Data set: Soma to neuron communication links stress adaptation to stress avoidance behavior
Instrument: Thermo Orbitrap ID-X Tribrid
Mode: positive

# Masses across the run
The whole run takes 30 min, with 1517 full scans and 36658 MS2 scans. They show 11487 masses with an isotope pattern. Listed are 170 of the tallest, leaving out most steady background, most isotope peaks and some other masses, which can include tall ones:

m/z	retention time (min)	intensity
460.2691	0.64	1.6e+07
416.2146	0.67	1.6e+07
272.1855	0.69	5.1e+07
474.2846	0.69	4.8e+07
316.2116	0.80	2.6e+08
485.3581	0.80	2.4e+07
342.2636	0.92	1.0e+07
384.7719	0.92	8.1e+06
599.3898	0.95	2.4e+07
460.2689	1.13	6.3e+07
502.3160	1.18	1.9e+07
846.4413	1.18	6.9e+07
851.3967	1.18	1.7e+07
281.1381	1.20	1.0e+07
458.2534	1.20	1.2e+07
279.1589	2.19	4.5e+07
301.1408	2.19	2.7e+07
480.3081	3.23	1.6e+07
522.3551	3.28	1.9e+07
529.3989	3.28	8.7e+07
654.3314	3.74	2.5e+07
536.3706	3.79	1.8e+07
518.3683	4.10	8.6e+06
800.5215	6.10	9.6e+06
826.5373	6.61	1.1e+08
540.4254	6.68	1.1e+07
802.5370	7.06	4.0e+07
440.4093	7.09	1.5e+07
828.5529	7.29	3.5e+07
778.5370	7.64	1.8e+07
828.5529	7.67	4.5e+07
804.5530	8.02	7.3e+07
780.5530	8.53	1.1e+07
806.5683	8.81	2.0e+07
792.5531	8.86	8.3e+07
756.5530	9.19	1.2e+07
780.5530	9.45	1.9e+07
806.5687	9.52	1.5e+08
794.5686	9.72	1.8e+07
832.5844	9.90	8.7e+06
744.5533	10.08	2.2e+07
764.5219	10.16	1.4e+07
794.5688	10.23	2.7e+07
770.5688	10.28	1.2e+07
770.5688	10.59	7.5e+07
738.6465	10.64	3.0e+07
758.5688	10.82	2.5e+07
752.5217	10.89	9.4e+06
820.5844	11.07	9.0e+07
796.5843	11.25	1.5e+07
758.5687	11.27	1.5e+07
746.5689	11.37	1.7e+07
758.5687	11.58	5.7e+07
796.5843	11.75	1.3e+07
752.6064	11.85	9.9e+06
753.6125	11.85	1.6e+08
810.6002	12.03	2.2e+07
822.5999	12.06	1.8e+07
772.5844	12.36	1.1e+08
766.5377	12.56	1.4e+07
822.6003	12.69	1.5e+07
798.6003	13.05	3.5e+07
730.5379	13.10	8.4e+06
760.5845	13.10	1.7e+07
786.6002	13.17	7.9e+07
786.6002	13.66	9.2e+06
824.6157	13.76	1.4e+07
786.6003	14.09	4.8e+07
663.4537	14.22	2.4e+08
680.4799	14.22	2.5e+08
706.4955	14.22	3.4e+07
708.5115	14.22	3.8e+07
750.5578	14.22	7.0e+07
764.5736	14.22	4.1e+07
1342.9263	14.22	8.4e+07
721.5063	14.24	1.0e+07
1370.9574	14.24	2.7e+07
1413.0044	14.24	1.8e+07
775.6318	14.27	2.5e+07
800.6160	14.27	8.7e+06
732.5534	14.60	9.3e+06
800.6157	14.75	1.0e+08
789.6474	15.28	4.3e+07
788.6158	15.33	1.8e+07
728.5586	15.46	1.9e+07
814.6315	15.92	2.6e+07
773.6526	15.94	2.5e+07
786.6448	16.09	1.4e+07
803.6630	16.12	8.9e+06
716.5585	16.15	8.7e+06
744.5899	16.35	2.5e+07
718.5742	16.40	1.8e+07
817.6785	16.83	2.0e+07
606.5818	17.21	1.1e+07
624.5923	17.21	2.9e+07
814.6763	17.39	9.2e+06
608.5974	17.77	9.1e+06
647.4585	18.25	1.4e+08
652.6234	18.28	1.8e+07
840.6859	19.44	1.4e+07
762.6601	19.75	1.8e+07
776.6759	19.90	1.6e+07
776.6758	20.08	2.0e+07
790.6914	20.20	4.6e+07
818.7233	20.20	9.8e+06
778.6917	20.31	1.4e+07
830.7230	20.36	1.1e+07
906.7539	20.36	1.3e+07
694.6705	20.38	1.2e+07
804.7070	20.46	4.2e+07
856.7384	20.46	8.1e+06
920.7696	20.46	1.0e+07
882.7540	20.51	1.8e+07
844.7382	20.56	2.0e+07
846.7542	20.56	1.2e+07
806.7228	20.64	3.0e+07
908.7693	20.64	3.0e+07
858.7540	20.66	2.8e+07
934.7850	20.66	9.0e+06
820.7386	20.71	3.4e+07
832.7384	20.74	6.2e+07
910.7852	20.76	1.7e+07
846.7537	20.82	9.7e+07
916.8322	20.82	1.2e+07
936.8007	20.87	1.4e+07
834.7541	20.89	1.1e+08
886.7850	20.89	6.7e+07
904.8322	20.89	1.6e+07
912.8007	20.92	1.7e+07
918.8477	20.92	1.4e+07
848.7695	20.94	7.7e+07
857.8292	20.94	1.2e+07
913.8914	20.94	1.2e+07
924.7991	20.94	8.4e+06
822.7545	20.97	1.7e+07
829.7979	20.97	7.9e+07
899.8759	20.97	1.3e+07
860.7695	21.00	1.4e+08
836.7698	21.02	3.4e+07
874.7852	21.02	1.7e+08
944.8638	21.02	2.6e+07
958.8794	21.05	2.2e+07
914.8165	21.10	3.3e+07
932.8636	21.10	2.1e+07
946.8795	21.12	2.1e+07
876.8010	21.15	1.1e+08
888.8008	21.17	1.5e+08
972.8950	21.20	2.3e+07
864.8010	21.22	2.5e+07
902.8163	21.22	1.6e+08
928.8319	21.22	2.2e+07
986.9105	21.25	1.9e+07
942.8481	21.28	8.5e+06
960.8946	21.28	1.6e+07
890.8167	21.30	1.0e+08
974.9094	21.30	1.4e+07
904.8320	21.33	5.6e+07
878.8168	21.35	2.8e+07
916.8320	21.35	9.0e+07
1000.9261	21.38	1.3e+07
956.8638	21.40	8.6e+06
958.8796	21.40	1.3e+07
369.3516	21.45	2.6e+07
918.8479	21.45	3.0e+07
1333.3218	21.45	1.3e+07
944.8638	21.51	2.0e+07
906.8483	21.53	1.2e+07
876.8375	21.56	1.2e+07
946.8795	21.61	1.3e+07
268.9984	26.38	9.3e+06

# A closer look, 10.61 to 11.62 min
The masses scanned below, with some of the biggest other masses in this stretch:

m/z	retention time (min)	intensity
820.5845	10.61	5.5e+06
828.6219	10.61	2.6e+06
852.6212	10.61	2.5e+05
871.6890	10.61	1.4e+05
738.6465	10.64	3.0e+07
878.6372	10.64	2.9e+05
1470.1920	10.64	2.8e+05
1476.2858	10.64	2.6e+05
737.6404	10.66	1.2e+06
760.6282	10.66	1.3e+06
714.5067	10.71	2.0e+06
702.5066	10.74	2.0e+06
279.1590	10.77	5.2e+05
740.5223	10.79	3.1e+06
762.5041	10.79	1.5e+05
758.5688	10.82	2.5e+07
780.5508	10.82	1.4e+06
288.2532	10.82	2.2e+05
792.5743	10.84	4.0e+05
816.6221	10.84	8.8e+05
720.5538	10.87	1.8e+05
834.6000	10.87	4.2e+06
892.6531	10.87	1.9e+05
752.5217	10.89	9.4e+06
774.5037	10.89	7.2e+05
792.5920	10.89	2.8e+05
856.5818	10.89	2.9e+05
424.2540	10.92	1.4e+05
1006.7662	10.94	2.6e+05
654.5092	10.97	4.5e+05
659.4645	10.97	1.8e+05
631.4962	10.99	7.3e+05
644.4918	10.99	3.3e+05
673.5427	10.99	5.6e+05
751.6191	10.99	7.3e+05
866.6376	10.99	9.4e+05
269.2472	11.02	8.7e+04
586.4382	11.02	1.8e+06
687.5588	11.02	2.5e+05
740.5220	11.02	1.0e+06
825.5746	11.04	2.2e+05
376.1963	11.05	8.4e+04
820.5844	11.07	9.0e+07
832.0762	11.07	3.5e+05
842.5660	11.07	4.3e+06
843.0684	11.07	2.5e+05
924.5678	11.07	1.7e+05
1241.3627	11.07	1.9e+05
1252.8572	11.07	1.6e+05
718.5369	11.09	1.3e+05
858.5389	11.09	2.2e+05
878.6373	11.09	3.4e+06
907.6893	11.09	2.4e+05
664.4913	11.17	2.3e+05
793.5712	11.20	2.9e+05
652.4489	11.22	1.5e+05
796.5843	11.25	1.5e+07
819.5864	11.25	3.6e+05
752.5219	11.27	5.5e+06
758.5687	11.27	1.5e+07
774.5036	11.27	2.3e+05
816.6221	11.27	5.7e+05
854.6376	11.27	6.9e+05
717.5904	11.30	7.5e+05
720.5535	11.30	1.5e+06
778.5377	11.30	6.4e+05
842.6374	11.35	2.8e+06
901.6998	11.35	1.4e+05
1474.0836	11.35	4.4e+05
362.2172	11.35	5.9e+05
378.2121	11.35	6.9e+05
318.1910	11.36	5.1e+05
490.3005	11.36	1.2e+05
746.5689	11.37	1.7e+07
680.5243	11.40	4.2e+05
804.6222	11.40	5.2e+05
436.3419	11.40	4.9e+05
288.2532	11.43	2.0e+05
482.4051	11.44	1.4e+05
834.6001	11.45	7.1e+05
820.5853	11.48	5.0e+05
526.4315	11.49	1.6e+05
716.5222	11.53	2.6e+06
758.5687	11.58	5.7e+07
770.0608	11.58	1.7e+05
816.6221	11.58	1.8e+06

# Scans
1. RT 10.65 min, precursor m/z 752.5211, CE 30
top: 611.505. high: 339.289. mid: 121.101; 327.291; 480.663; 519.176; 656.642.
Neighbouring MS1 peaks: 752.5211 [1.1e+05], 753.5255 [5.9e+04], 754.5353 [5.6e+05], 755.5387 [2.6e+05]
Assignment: phosphatidylethanolamine; PE 37:5; C42H74NO8P; [M+H]+.
Annotated peaks: 121.101 = C9H13+; 327.291 = C23H37N+•; 339.289 = C21H39O3+

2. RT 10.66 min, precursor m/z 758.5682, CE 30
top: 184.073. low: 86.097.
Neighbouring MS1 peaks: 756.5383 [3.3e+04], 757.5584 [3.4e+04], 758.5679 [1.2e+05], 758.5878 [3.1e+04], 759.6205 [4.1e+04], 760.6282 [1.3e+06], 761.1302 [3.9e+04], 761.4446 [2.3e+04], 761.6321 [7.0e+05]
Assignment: Fragments are those of a phosphatidylcholine. Mass fits PC 34:2, C42H80NO8P, as [M+H]+. Sum composition; the individual chains are not resolved.
Annotated peaks: 86.097 = C5H12N+; 184.073 = C5H15NO4P+

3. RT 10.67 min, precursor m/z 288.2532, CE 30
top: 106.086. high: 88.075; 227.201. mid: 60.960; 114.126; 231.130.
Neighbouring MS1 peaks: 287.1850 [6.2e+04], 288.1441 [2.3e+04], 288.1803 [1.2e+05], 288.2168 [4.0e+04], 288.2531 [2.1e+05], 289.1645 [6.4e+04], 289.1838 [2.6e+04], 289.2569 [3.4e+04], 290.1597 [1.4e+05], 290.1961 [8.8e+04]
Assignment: Lauryl diethanolamide, CCCCCCCCCCCC(=O)N(CCO)CCO or a close isomer (C16H33NO3, [M+H]+). Estimated probability 0.96.
Possible structures for C16H33NO3 [M+H]+ (probability): 15% Lauryl diethanolamide, CCCCCCCCCCCC(=O)N(CCO)CCO; 85% other
Annotated peaks: 88.075 = C4H10NO+; 106.086 = C4H12NO2+; 227.201 = C14H27O2+ (loss of C2H7NO)

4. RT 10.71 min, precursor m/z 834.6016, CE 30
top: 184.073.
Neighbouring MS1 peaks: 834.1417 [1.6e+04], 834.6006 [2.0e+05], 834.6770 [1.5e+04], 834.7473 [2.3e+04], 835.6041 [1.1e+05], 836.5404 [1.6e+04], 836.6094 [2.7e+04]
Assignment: Level 3: PC 40:6 | C48H84NO8P | [M+H]+.
Annotated peaks: 184.073 = C5H15NO4P+

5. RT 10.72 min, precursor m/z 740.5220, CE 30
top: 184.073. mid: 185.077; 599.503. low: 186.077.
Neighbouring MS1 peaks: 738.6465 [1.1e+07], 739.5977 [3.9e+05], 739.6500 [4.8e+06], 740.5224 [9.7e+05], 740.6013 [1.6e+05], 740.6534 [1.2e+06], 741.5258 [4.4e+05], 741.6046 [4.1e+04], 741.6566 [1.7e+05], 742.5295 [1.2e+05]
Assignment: The ion is C41H75NO8P+. Estimated probability 1.00.
Annotated peaks: 184.073 = C5H15NO4P+; 599.503 = C39H67O4+

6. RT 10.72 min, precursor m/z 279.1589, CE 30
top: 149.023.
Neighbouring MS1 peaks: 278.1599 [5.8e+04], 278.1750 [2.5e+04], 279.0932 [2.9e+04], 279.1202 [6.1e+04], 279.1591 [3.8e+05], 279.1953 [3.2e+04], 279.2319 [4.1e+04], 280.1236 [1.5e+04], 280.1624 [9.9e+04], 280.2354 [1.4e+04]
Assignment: The ion is C16H23O4+. Estimated probability 0.98.
Possible structures for C16H22O4 [M+H]+ (probability): 26% Diisobutyl phthalate, CC(C)COC(=O)c1ccccc1C(=O)OCC(C)C; 6% Dibutyl phthalate, CCCCOC(=O)c1ccccc1C(=O)OCCCC; 6% Octyl hydrogen phthalate, CCCCCCCCOC(=O)c1ccccc1C(=O)O; 62% other
Annotated peaks: 149.023 = C8H5O3+

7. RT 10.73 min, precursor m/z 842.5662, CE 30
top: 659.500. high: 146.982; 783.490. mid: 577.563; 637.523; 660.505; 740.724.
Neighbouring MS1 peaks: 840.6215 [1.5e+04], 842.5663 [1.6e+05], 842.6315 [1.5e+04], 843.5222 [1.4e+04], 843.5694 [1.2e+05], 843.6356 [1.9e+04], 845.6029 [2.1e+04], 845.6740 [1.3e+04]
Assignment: Likely formula C47H82NO8P ([M+Na]+, ion C47H82NNaO8P+). Estimated probability 0.96. Class: Glycerophospholipids.
Annotated peaks: 146.982 = C2H5NaO4P+; 783.490 = C44H73NaO8P+ (loss of C3H9N)

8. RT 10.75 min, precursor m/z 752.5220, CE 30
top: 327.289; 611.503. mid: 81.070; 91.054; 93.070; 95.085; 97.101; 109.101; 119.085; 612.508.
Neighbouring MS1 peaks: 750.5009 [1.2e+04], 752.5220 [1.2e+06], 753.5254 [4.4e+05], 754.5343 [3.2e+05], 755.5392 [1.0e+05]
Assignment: Fragments are those of a phosphatidylethanolamine. Mass fits PE 37:5, C42H74NO8P, as [M+H]+. Only the total of carbons and double bonds is known.
Annotated peaks: 81.070 = C6H9+; 91.054 = C7H7+; 93.070 = C7H9+; 95.085 = C7H11+; 97.101 = C7H13+; 109.101 = C8H13+; 119.085 = C9H11+; 327.289 = C20H39O3+; 611.503 = C40H67O4+

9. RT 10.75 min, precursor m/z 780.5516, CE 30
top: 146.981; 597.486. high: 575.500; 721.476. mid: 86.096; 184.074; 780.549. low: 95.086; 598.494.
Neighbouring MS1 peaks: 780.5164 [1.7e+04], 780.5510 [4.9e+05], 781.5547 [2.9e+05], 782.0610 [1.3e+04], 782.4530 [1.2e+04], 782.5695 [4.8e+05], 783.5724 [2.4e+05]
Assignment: Likely formula C42H80NO8P ([M+Na]+, ion C42H80NNaO8P+). Estimated probability 0.98.
Annotated peaks: 86.096 = C5H12N+; 95.086 = C7H11+; 146.981 = C2H5NaO4P+; 575.500 = C35H68NaO4+; 721.476 = C39H71NaO8P+ (loss of C3H9N); 780.549 = C42H80NNaO8P+ precursor

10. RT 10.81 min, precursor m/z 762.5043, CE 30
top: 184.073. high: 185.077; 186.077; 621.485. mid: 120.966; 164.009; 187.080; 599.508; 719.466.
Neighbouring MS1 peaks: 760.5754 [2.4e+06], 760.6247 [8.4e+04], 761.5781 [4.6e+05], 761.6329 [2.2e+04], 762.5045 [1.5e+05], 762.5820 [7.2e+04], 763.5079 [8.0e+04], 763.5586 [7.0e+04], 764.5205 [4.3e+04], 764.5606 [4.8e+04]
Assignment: The ion is C41H74NNaO8P+. Estimated probability 0.98. Class: Glycerophospholipids. Another ion of the same compound would help confirm this.
Annotated peaks: 164.009 = C2H8NNaO4P+

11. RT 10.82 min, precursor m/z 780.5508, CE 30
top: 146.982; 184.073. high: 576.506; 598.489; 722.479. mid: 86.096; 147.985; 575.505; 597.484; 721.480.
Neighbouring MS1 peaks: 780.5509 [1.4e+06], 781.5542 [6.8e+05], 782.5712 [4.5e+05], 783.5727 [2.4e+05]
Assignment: Tentatively the lipid PC 34:2 (C42H80NO8P, [M+Na]+). Another ion of the same compound would help confirm this. Estimated probability 0.50.
Annotated peaks: 86.096 = C5H12N+; 146.982 = C2H5NaO4P+

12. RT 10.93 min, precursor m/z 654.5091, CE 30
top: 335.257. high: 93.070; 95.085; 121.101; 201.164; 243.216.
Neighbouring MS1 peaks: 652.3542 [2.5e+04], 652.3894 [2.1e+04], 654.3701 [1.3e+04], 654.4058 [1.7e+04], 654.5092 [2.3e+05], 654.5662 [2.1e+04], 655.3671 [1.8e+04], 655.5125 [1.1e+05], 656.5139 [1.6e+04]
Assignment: Likely formula C41H64O5 ([M+NH4]+, ion C41H68NO5+). Estimated probability 0.93.
Annotated peaks: 93.070 = C7H9+; 95.085 = C7H11+; 121.101 = C9H13+; 201.164 = C15H21+; 335.257 = C21H35O3+

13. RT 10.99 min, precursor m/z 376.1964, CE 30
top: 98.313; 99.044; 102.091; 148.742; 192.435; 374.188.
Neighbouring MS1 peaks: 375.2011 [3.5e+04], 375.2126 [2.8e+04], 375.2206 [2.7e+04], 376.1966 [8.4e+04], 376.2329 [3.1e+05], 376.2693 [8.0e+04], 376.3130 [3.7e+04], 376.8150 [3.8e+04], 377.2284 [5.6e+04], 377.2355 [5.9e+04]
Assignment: Tentative composition C17H30NO8+. Some main peaks are unassigned, so the spectrum may be mixed. The spectrum may be mixed.

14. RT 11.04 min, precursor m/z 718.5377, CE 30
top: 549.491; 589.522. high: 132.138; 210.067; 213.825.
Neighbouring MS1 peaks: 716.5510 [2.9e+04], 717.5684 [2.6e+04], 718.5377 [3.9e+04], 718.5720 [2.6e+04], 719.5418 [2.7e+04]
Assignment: The ion is C39H77NO8P+. Estimated probability 0.92.
Annotated peaks: 549.491 = C38H63NO+•

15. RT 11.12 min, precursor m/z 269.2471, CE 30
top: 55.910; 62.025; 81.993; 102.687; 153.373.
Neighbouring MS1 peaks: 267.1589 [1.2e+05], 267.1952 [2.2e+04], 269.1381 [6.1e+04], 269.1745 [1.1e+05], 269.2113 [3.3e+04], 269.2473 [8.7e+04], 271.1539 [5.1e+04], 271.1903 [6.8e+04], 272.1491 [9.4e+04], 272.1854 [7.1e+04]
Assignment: Tentative composition C17H33O2+. A better scan would help confirm this. Some main peaks are unassigned, so the spectrum may be mixed. The spectrum may be mixed.

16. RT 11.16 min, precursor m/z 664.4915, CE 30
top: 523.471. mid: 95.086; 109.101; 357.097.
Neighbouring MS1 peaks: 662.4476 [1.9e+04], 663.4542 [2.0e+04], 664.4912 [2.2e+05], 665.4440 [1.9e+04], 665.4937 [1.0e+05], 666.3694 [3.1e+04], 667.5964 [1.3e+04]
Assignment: The ion is C35H71NO8P+. Estimated probability 1.00. Class: Glycerophospholipids.
Annotated peaks: 95.086 = C7H11+; 109.101 = C8H13+; 523.471 = C33H63O4+

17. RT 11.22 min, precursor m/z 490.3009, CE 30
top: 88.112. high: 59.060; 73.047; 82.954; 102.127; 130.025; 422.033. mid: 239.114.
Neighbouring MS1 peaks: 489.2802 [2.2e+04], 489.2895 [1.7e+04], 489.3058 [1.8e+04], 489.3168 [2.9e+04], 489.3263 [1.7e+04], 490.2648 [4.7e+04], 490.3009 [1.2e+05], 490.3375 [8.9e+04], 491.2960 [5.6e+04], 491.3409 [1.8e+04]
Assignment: Fragments with one fitting formula: 102.127 C6H16N+, 88.112 C5H14N+, 59.060 C2H7N2+. The spectrum may be mixed.

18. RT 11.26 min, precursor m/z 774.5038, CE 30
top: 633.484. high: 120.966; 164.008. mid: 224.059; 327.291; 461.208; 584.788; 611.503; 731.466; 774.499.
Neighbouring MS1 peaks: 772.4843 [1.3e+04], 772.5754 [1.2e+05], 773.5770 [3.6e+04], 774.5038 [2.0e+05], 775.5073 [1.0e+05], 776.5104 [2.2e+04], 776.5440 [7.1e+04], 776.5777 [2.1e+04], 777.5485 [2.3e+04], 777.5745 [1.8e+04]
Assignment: Likely formula C42H74NO8P ([M+Na]+, ion C42H74NNaO8P+). Estimated probability 0.93. Class: Glycerophospholipids.
Annotated peaks: 164.008 = C2H8NNaO4P+; 611.503 = C40H67O4+; 633.484 = C40H66NaO4+; 774.499 = C42H74NNaO8P+ precursor

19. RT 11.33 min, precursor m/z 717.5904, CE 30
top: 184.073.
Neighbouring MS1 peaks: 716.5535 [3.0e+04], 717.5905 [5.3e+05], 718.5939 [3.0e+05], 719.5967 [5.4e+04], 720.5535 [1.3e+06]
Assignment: Level 3: SM 35:1;O2 | C40H81N2O6P | [M+H]+. Only the total of carbons and double bonds is known.
Annotated peaks: 184.073 = C5H15NO4P+

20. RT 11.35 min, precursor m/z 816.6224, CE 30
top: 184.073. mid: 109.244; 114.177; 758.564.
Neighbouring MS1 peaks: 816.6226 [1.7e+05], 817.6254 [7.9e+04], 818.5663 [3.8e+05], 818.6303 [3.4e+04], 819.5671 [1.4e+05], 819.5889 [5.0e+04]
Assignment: Tentatively the lipid SM 39:4;O4 (C44H83N2O8P, [M+NH4]+). Estimated probability 0.54.
Annotated peaks: 184.073 = C5H15NO4P+

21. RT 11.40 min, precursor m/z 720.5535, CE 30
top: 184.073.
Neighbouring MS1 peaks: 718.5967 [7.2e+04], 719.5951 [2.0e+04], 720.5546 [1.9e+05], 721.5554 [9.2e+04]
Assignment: phosphatidylcholine; PC 31:0; C39H78NO8P; [M+H]+.
Annotated peaks: 184.073 = C5H15NO4P+

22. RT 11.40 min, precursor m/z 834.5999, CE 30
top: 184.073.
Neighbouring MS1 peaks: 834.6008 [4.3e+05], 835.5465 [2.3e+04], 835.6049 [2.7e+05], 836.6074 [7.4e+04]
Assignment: Likely formula C48H84NO8P ([M+H]+, ion C48H85NO8P+). Estimated probability 0.99.
Annotated peaks: 184.073 = C5H15NO4P+

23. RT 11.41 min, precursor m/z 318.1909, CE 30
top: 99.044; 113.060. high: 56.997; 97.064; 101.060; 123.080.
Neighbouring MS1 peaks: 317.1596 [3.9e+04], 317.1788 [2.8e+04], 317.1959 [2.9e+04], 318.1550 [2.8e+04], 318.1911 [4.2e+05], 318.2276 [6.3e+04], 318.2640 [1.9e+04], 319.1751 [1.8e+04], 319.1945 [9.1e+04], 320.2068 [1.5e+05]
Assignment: Tentative composition C15H28NO6+. Estimated probability 0.87.
Annotated peaks: 56.997 = C2HO2+; 97.064 = C6H9O+; 99.044 = C5H7O2+; 101.060 = C5H9O2+; 113.060 = C6H9O2+; 123.080 = C8H11O+

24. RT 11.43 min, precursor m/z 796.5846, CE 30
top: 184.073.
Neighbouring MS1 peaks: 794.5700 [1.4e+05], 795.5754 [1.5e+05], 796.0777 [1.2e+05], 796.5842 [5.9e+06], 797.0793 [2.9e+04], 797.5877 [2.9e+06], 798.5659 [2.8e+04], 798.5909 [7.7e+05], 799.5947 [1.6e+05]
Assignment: Tentative composition C45H83NO8P+.
Annotated peaks: 184.073 = C5H15NO4P+

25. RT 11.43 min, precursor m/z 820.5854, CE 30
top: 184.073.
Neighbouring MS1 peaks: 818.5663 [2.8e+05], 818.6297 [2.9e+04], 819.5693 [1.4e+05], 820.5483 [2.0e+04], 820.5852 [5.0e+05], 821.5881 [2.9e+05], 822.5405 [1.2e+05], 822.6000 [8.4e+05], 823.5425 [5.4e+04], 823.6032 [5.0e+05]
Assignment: Likely formula C47H82NO8P ([M+H]+, ion C47H83NO8P+). Estimated probability 0.96. Class: Glycerophospholipids.
Annotated peaks: 184.073 = C5H15NO4P+

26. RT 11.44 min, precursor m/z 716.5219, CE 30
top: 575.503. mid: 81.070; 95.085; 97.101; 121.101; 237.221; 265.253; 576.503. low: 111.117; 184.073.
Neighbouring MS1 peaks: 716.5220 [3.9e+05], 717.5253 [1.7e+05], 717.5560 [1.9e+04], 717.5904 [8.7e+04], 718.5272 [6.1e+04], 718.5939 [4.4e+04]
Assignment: Lipid: PE 34:2 (C39H74NO8P, [M+H]+).
Annotated peaks: 81.070 = C6H9+; 95.085 = C7H11+; 97.101 = C7H13+; 111.117 = C8H15+; 121.101 = C9H13+; 237.221 = C16H29O+; 265.253 = C18H33O+; 575.503 = C37H67O4+

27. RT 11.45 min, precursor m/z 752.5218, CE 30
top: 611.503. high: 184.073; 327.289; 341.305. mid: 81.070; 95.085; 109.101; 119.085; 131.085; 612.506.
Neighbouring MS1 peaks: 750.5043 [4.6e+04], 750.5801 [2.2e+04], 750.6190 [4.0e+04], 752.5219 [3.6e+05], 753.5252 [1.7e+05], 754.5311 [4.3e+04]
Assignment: The ion is C42H75NO8P+. Estimated probability 1.00. Class: Glycerophospholipids.
Annotated peaks: 81.070 = C6H9+; 95.085 = C7H11+; 109.101 = C8H13+; 119.085 = C9H11+; 131.085 = C10H11+; 184.073 = C5H15NO4P+; 327.289 = C20H39O3+; 341.305 = C21H41O3+; 611.503 = C40H67O4+

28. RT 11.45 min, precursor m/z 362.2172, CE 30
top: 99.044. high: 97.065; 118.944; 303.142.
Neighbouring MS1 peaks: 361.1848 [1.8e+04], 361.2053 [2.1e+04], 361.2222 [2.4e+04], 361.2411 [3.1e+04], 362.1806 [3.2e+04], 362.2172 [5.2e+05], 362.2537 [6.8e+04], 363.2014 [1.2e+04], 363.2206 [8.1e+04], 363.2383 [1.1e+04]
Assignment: The ion is C17H32NO7+. Estimated probability 0.95.
Possible structures for C17H28O7 [M+NH4]+ (probability): 30% [6-oxo-6-(2-prop-2-enoyloxyethoxy)hexyl] 6-hydroxyhexanoate, C=CC(=O)OCCOC(=O)CCCCCOC(=O)CCCCCO; 70% other
Annotated peaks: 97.065 = C6H9O+; 99.044 = C5H7O2+

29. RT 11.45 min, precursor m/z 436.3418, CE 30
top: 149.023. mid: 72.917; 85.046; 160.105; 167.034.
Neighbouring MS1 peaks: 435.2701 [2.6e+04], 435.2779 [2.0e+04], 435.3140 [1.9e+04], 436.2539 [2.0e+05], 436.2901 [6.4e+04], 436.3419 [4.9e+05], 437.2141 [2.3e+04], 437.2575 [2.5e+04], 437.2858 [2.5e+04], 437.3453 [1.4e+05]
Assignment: The ion is C26H46NO4+. Estimated probability 0.96. Class: Benzene and substituted derivatives.
Possible structures for C26H42O4 [M+NH4]+ (probability): 13% Dinonyl phthalate, CCCCCCCCCOC(=O)c1ccccc1C(=O)OCCCCCCCCC; 6% 2-octadecoxycarbonylbenzoic acid, CCCCCCCCCCCCCCCCCCOC(=O)c1ccccc1C(=O)O; 5% Octyl decyl phthalate, CCCCCCCCCCOC(=O)c1ccccc1C(=O)OCCCCCCCC; 3% 2-(16-methylheptadecan-7-yloxycarbonyl)benzoic acid, CCCCCCC(CCCCCCCCC(C)C)OC(=O)c1ccccc1C(=O)O; 73% other
Annotated peaks: 149.023 = C8H5O3+; 167.034 = C8H7O4+

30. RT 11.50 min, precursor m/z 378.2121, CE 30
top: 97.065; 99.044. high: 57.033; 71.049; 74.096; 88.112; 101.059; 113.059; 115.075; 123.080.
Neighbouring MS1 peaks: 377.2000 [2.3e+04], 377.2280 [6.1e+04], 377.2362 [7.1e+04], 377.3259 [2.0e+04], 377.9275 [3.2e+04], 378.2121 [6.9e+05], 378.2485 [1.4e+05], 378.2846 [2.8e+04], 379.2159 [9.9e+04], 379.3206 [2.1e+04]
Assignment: The ion is C17H32NO8+. Estimated probability 0.95.
Annotated peaks: 57.033 = C3H5O+; 71.049 = C4H7O+; 97.065 = C6H9O+; 99.044 = C5H7O2+; 101.059 = C5H9O2+; 113.059 = C6H9O2+; 115.075 = C6H11O2+; 123.080 = C8H11O+

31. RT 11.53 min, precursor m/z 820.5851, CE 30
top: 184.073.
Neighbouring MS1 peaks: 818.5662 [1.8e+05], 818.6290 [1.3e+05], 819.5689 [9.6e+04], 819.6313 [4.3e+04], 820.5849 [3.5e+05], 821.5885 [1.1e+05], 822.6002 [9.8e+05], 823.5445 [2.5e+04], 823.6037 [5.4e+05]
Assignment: Likely formula C47H82NO8P ([M+H]+, ion C47H83NO8P+). Estimated probability 0.95.
Annotated peaks: 184.073 = C5H15NO4P+

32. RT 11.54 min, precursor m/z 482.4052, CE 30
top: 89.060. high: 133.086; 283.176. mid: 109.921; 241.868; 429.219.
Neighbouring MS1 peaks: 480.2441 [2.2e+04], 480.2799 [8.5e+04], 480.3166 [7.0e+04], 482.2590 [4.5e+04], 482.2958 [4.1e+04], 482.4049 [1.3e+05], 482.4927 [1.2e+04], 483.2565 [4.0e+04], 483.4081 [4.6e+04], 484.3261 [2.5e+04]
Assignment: Likely formula C25H52O7 ([M+NH4]+, ion C25H56NO7+). Estimated probability 0.95. Class: Organooxygen compounds.

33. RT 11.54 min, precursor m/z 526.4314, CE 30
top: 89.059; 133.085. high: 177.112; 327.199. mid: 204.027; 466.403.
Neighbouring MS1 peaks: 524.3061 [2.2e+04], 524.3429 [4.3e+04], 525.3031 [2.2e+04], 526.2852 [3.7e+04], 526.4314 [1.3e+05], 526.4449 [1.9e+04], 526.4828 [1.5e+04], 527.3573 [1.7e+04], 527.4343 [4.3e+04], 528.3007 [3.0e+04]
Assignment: Likely formula C27H56O8 ([M+NH4]+, ion C27H60NO8+). Estimated probability 0.96. Class: Organooxygen compounds.
Possible structures for C27H56O8 [M+NH4]+ (probability): 19% CCCCCCCCCCCCCOCCOCCOCCOCCOCCOCCOCCO; 10% CCCCCCCCCCCC(C)OCCOCCOCCOCCOCCOCCOCCO (in silico); 71% other

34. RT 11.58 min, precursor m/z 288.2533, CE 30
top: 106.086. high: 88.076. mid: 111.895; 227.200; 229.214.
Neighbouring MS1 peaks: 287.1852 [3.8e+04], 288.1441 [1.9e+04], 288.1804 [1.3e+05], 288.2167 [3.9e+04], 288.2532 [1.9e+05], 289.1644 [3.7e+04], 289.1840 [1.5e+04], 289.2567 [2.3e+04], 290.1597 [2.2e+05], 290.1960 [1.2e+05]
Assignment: Lauryl diethanolamide, CCCCCCCCCCCC(=O)N(CCO)CCO or a close isomer (C16H33NO3, [M+H]+). Estimated probability 0.97.
Possible structures for C16H33NO3 [M+H]+ (probability): 16% Lauryl diethanolamide, CCCCCCCCCCCC(=O)N(CCO)CCO; 84% other
Annotated peaks: 88.076 = C4H10NO+; 106.086 = C4H12NO2+; 227.200 = C14H27O2+ (loss of C2H7NO)

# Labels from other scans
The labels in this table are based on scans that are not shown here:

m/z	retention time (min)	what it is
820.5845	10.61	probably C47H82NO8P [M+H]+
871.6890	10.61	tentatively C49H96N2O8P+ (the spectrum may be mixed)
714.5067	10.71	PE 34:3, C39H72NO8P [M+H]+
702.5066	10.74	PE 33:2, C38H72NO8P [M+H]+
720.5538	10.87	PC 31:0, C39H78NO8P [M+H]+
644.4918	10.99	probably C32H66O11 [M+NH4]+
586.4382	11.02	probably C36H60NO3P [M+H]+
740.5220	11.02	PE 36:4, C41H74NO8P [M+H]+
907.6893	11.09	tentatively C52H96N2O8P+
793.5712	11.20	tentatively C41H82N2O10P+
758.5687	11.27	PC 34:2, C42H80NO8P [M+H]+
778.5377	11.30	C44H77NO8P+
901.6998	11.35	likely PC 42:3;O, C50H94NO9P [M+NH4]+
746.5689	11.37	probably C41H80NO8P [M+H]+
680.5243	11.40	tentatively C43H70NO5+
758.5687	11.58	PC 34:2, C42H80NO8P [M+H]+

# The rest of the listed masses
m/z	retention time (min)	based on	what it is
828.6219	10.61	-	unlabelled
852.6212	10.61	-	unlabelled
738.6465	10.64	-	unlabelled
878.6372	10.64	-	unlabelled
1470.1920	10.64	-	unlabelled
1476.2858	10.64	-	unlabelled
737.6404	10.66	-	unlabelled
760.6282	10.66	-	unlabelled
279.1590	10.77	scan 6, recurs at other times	C16H23O4+ (perhaps background, or a peak's tail)
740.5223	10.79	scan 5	C41H75NO8P+
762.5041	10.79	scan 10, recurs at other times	probably C41H74NNaO8P+ (perhaps background, or a peak's tail)
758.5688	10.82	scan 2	PC 34:2, C42H80NO8P [M+H]+
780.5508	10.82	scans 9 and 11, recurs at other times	tentatively PC 34:2, C42H80NO8P [M+Na]+ (perhaps background, or a peak's tail)
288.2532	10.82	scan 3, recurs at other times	Lauryl diethanolamide or an isomer, C16H33NO3 [M+H]+, usually a lab contaminant (perhaps background, or a peak's tail)
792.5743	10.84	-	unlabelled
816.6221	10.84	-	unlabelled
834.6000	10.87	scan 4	PC 40:6, C48H84NO8P [M+H]+
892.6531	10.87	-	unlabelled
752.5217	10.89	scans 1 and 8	PE 37:5, C42H74NO8P [M+H]+
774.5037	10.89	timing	probably [M+Na]+ of the molecule that gives 752.5217 (PE 37:5)
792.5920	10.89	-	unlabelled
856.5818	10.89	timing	probably [M+Na]+ of the molecule that gives 834.6000 (PC 40:6)
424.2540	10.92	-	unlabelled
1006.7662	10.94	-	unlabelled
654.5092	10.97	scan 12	probably C41H64O5 [M+NH4]+
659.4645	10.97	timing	probably [M+Na]+ of the molecule that gives 654.5092 (C41H64O5)
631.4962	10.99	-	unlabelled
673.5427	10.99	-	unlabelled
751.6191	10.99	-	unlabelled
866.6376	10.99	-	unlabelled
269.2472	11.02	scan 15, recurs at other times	tentatively C17H33O2+ (the spectrum may be mixed) (perhaps background, or a peak's tail)
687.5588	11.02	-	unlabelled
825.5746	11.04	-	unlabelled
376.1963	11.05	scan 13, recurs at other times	tentatively C17H30NO8+ (the spectrum may be mixed) (perhaps background, or a peak's tail)
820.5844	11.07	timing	probably [M+H]+ of the molecule that gives 842.5660 (C47H82NO8P)
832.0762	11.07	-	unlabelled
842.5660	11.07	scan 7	probably C47H82NO8P [M+Na]+
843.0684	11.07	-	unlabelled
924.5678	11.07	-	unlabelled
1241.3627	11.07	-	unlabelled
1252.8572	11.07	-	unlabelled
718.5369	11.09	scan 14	C39H77NO8P+
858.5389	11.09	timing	probably [M+K]+ of the molecule that gives 842.5660 (C47H82NO8P)
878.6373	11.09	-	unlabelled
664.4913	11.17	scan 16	C35H71NO8P+
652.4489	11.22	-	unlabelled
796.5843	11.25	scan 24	tentatively C45H83NO8P+
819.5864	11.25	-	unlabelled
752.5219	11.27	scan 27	C42H75NO8P+
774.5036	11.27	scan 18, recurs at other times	probably C42H74NO8P [M+Na]+ (perhaps background, or a peak's tail)
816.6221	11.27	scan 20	tentatively SM 39:4;O4, C44H83N2O8P [M+NH4]+
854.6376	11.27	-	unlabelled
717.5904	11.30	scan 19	SM 35:1;O2, C40H81N2O6P [M+H]+
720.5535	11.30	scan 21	PC 31:0, C39H78NO8P [M+H]+
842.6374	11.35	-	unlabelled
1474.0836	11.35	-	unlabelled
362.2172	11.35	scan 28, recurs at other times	C17H32NO7+ (perhaps background, or a peak's tail)
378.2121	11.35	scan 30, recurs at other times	C17H32NO8+ (perhaps background, or a peak's tail)
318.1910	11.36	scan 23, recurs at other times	tentatively C15H28NO6+ (perhaps background, or a peak's tail)
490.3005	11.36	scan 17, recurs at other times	unlabelled (perhaps background, or a peak's tail)
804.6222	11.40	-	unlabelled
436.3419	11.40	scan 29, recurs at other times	C26H46NO4+ (perhaps background, or a peak's tail)
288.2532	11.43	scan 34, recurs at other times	Lauryl diethanolamide or an isomer, C16H33NO3 [M+H]+, usually a lab contaminant (perhaps background, or a peak's tail)
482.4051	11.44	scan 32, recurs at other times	probably C25H52O7 [M+NH4]+ (perhaps background, or a peak's tail)
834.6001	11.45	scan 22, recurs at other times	probably C48H84NO8P [M+H]+ (perhaps background, or a peak's tail)
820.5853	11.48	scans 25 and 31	probably C47H82NO8P [M+H]+
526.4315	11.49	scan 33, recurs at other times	probably C27H56O8 [M+NH4]+ (perhaps background, or a peak's tail)
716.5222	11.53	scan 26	PE 34:2, C39H74NO8P [M+H]+
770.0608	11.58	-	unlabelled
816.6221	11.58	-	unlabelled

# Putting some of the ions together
- At 10.87 min, 2 masses probably come from one molecule, PC 40:6 (C48H84NO8P): 834.6000 [M+H]+ and 856.5818 [M+Na]+.
- At 10.89 min, 2 masses probably come from one molecule, PE 37:5 (C42H74NO8P): 752.5217 [M+H]+ and 774.5037 [M+Na]+.
- At 10.97 min, 2 masses probably come from one molecule, C41H64O5: 654.5092 [M+NH4]+ and 659.4645 [M+Na]+.
- At 11.07 min, 3 masses probably come from one molecule, C47H82NO8P: 842.5660 [M+Na]+, 820.5844 [M+H]+ and 858.5389 [M+K]+.